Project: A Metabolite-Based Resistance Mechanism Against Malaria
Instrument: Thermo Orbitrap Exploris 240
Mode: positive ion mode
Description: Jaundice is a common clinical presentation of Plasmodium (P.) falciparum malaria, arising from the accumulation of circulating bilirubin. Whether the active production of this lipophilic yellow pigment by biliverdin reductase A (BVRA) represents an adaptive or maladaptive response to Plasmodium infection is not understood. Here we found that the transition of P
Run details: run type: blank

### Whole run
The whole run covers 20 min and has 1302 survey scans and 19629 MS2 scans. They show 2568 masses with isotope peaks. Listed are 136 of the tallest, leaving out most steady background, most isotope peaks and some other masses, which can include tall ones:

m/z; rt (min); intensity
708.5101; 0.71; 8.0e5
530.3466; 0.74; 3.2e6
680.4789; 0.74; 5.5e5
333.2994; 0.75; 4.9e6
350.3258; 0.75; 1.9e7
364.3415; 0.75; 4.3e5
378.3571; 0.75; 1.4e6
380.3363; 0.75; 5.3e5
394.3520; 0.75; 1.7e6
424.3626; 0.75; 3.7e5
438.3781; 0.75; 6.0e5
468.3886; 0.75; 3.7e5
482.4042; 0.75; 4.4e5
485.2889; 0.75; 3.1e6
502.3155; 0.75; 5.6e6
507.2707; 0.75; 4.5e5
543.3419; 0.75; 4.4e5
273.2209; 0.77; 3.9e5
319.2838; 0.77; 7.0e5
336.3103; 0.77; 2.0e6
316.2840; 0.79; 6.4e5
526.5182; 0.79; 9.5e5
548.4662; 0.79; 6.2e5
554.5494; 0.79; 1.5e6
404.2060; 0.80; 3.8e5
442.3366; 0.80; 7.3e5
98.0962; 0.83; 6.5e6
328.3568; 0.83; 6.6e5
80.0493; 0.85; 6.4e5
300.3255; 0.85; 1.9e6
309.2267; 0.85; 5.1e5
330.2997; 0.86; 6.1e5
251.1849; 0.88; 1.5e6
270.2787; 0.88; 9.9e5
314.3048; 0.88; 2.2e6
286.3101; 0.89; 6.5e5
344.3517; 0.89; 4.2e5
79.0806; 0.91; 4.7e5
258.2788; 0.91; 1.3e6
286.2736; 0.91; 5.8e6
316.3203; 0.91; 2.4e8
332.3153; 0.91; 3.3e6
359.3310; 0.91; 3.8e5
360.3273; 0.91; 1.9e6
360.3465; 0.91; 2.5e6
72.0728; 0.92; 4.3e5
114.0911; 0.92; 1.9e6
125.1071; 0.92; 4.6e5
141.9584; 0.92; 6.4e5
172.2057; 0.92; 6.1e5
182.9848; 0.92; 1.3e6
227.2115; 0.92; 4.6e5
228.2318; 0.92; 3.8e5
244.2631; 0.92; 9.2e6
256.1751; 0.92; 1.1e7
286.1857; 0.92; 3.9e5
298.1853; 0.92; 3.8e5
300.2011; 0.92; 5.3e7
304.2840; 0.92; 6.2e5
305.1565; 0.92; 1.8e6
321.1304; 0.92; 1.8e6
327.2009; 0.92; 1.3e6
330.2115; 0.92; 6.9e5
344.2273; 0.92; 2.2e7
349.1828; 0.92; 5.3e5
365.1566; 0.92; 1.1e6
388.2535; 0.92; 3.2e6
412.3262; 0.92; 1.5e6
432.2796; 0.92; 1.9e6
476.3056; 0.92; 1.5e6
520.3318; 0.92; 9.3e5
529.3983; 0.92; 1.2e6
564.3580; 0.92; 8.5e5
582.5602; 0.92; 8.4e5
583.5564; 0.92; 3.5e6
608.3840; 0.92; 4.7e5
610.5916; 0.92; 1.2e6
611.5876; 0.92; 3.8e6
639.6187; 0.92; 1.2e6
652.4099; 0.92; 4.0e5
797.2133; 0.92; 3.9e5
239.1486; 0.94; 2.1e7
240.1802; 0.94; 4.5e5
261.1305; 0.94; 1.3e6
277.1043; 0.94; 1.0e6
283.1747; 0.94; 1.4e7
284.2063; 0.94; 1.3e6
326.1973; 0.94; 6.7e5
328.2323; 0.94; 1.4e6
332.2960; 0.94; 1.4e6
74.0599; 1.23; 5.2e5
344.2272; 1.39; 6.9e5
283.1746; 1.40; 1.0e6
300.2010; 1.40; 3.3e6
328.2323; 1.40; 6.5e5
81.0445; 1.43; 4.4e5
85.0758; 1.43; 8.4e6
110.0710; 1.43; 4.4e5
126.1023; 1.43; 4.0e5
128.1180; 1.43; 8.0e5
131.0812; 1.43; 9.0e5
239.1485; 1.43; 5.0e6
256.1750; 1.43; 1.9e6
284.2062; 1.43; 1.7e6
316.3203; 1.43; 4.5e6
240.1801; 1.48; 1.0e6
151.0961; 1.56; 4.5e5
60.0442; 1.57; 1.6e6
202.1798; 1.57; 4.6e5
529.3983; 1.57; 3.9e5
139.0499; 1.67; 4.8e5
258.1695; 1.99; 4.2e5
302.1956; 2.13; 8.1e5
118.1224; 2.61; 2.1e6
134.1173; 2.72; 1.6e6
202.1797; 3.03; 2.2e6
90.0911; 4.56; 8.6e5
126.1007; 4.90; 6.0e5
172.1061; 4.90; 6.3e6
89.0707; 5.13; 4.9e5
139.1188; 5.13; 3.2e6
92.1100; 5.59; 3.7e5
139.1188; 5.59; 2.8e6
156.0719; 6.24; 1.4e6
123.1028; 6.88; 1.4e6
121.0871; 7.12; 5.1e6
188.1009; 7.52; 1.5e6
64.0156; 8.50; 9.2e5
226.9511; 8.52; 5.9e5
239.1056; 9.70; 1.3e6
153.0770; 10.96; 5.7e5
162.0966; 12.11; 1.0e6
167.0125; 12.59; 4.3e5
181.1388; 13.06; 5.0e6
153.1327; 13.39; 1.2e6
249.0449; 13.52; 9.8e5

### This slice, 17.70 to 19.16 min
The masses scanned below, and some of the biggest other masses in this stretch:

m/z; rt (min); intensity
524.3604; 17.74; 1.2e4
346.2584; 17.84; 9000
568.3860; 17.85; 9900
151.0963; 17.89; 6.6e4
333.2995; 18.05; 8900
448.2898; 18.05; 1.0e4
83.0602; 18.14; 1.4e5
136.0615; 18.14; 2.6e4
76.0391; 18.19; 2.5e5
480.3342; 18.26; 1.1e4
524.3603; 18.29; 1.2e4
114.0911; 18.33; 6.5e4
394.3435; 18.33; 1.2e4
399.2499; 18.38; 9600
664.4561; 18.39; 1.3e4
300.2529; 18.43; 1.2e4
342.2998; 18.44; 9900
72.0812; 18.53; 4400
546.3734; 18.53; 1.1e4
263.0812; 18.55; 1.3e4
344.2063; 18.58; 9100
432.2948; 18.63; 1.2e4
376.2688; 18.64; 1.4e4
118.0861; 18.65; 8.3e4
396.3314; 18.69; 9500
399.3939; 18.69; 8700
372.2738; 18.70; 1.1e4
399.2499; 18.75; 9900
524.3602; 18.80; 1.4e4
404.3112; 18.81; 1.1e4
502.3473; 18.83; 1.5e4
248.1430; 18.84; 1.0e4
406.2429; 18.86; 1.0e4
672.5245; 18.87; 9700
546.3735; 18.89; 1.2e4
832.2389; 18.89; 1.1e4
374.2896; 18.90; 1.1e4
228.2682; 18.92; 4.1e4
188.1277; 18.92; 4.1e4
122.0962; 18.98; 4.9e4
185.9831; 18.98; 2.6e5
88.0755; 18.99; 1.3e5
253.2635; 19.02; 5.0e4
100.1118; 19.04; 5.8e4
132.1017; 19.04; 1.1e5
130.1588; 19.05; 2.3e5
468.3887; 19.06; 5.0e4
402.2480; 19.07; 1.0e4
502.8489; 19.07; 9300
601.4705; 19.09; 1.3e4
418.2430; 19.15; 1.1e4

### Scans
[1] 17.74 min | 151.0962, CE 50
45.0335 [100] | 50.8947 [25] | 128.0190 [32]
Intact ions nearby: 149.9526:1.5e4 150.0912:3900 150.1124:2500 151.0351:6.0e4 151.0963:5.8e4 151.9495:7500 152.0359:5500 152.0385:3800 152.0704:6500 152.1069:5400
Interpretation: The ion is C6H15O4+.
Peak formulas, by exact mass:
  45.0335 = C2H5O+
Candidates for C6H14O4 [M+H]+, with the chance of each:
  0.25 Triethylene glycol, OCCOCCOCCO
  0.04 2,4-dimethoxybutane-1,3-diol, COCC(O)C(CO)OC
  0.71 none of these

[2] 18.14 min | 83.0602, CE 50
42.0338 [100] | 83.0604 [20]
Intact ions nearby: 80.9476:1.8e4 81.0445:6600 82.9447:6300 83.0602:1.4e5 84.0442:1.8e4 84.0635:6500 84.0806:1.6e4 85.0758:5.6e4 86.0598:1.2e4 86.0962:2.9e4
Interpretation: The ion is C4H7N2+. This scan alone may not settle the call.
Peak formulas, by exact mass:
  83.0604 = C4H7N2+ (precursor)
  42.0338 = C2H4N+

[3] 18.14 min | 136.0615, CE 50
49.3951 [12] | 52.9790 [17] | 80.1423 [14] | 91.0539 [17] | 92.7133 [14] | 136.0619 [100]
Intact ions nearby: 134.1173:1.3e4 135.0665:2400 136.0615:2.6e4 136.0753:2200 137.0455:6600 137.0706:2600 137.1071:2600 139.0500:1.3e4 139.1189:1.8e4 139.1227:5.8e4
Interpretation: Tentative composition C5H6N5+. This scan alone may not settle the call.

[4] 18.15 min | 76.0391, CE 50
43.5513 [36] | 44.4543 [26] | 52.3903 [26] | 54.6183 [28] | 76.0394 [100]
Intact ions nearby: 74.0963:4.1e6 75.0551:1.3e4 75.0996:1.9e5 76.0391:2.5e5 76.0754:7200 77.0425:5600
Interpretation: Tentative composition C2H6NO2+. This scan alone may not settle the call. Much of the strong signal is not assigned to this ion.

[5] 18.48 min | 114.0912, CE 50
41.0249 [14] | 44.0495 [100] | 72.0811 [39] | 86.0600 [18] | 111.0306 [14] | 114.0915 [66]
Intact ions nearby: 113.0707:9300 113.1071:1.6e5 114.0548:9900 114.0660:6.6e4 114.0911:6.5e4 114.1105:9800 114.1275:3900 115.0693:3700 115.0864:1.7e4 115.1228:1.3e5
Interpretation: Ion C6H12NO+, likely [M+H]+ of C6H11NO; structure open. The spectrum may be mixed.
Peak formulas, by exact mass:
  114.0915 = C6H12NO+ (precursor)
  86.0600 = C4H8NO+
  72.0811 = C4H10N+
  44.0495 = C2H6N+
Candidates for C6H11NO [M+H]+, with the chance of each:
  0.06 N-acetylpyrrolidine, CC(=O)N1CCCC1
  0.04 1-(2,3-dimethylaziridin-1-yl)ethanone, CC(=O)N1C(C)C1C
  0.90 none of these

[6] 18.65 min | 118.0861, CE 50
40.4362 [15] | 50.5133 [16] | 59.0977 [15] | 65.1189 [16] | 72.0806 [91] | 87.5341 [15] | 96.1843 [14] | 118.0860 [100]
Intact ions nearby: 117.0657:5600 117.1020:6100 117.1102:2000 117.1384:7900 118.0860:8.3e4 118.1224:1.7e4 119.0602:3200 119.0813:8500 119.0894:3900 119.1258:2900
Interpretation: The ion is C5H12NO2+. This scan alone may not settle the call.

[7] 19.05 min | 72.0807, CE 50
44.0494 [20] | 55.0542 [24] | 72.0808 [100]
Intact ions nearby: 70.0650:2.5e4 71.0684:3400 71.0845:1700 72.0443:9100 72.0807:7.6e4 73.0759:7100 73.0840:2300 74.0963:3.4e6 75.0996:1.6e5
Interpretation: Ion C4H10N+, likely [M+H]+ of C4H9N; structure open.
Peak formulas, by exact mass:
  72.0808 = C4H10N+ (precursor)
  55.0542 = C4H7+
  44.0494 = C2H6N+
Candidates for C4H9N [M+H]+, with the chance of each:
  0.18 Pyrrolidine, C1CCNC1
  0.03 butan-1-imine, CCCC=N
  0.79 none of these

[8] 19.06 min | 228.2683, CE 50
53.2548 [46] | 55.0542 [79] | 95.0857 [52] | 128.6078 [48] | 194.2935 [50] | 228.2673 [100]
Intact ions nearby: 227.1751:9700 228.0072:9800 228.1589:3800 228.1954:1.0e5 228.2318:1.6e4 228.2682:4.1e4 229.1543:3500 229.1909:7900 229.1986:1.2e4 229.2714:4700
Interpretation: Tentative composition C15H34N+. The spectrum may be mixed.

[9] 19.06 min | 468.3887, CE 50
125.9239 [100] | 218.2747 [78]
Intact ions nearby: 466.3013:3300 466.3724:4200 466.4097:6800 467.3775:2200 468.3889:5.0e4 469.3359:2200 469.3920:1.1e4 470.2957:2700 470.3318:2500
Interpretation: The ion is C24H54NO7+. This scan alone may not settle the call. Much of the strong signal is not assigned to this ion.

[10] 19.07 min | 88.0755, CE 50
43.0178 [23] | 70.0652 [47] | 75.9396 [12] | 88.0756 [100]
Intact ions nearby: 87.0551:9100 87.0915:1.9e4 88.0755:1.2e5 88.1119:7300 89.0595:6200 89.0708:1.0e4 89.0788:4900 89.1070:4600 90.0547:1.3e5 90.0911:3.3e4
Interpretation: Ion C4H10NO+, likely [M+H]+ of C4H9NO; structure open.
Peak formulas, by exact mass:
  88.0756 = C4H10NO+ (precursor)
  70.0652 = C4H8N+
  43.0178 = C2H3O+
Candidates for C4H9NO [M+H]+, with the chance of each:
  0.07 3-aminobut-3-en-2-ol, C=C(N)C(C)O
  0.05 2-(1-Aziridinyl)ethanol, OCCN1CC1
  0.04 (1-methylaziridin-2-yl)methanol, CN1CC1CO
  0.84 none of these

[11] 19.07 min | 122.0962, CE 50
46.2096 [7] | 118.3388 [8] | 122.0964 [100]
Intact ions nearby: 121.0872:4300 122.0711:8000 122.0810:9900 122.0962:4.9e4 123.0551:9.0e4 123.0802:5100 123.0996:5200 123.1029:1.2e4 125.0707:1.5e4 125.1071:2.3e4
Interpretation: Tentative composition C8H12N+. This scan alone may not settle the call.

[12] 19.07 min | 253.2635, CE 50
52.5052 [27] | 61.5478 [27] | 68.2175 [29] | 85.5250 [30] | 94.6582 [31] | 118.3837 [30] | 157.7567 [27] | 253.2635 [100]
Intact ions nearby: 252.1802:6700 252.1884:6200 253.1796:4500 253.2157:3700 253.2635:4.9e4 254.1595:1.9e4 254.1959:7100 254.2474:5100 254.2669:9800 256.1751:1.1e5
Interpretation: Tentative composition C16H33N2+. This scan alone may not settle the call. Much of the strong signal is not assigned to this ion.

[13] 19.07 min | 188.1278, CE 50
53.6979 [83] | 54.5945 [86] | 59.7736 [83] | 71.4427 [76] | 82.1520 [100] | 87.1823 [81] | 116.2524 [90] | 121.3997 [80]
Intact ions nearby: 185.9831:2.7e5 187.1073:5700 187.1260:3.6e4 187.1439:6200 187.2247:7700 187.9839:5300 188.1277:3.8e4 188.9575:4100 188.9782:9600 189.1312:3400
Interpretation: Tentative composition C9H18NO3+. This scan alone may not settle the call. Much of the strong signal is not assigned to this ion.

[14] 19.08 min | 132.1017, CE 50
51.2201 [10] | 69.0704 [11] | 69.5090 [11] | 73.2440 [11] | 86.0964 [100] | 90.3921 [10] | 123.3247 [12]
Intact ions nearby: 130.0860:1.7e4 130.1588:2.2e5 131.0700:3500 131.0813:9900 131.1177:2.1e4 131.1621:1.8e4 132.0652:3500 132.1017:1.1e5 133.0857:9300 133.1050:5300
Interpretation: [M+H]+ of C6H13NO2; a weak lead is Isoleucine, CCC(C)C(N)C(=O)O or something close to it.
Peak formulas, by exact mass:
  86.0964 = C5H12N+
  69.0704 = C5H9+
Candidates for C6H13NO2 [M+H]+, with the chance of each:
  0.26 Isoleucine, CCC(C)C(N)C(=O)O
  0.09 Leucine, CC(C)CC(N)C(=O)O
  0.03 Norleucine, CCCCC(N)C(=O)O
  0.62 none of these

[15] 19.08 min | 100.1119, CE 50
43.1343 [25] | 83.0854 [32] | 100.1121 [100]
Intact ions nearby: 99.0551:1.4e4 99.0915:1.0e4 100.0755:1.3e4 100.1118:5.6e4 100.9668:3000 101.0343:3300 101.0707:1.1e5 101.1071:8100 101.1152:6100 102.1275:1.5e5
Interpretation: The ion is C6H14N+. This scan alone may not settle the call.
Peak formulas, by exact mass:
  100.1121 = C6H14N+ (precursor)
  83.0854 = C6H11+

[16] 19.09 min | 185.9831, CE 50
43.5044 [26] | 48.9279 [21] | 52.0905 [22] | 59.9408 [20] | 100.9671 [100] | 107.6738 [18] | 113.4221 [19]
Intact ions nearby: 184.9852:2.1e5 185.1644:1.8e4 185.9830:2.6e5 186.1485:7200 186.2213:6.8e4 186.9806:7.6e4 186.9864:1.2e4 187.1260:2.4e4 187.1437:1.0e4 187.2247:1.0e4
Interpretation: Likely inorganic or metal-containing ion.

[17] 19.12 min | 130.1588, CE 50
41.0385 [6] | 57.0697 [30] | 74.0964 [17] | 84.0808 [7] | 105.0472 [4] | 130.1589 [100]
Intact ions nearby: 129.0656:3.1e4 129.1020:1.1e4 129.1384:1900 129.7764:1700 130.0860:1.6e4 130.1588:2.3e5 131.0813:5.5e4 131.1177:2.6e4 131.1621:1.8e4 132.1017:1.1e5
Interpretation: The ion is C8H20N+.
Peak formulas, by exact mass:
  130.1589 = C8H20N+ (precursor)
  74.0964 = C4H12N+
  57.0697 = C4H9+
  41.0385 = C3H5+

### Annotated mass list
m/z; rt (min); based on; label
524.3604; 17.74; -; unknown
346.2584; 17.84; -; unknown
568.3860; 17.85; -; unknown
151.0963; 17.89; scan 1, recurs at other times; C6H15O4+ (perhaps background, or a peak's tail)
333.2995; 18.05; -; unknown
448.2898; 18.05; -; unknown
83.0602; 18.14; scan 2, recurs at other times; probably C4H7N2+ (perhaps background, or a peak's tail)
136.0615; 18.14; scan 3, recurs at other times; tentatively C5H6N5+ (perhaps background, or a peak's tail)
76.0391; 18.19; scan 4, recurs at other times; tentatively C2H6NO2+ (the spectrum may be mixed) (perhaps background, or a peak's tail)
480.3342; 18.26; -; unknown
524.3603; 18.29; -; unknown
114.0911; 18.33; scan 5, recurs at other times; probably C6H11NO [M+H]+ (the spectrum may be mixed) (perhaps background, or a peak's tail)
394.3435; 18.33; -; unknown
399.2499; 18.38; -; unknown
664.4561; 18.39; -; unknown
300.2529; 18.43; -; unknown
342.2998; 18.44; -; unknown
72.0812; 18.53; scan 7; probably C4H9N [M+H]+
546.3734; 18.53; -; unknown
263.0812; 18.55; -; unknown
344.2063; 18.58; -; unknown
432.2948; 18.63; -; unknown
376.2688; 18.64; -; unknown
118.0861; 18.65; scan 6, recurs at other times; probably C5H12NO2+ (perhaps background, or a peak's tail)
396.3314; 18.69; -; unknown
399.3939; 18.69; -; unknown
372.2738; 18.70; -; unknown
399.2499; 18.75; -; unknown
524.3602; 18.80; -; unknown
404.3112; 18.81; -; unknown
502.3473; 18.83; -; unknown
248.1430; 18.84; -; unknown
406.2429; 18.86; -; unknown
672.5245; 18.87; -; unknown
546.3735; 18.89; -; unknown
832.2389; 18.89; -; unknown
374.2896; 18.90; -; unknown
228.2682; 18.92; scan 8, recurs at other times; tentatively C15H34N+ (the spectrum may be mixed) (perhaps background, or a peak's tail)
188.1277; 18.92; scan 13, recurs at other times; tentatively C9H18NO3+ (the spectrum may be mixed) (perhaps background, or a peak's tail)
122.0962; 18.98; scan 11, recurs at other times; tentatively C8H12N+ (perhaps background, or a peak's tail)
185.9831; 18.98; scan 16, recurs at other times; probably an inorganic or metal-containing ion (perhaps background, or a peak's tail)
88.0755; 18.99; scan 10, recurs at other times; probably C4H9NO [M+H]+ (perhaps background, or a peak's tail)
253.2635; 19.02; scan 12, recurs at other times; tentatively C16H33N2+ (the spectrum may be mixed) (perhaps background, or a peak's tail)
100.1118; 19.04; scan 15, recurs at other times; probably C6H14N+ (perhaps background, or a peak's tail)
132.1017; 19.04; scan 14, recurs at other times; tentatively Isoleucine or an isomer, C6H13NO2 [M+H]+ (perhaps background, or a peak's tail)
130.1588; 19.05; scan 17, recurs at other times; C8H20N+ (perhaps background, or a peak's tail)
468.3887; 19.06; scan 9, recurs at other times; probably C24H54NO7+ (the spectrum may be mixed) (perhaps background, or a peak's tail)
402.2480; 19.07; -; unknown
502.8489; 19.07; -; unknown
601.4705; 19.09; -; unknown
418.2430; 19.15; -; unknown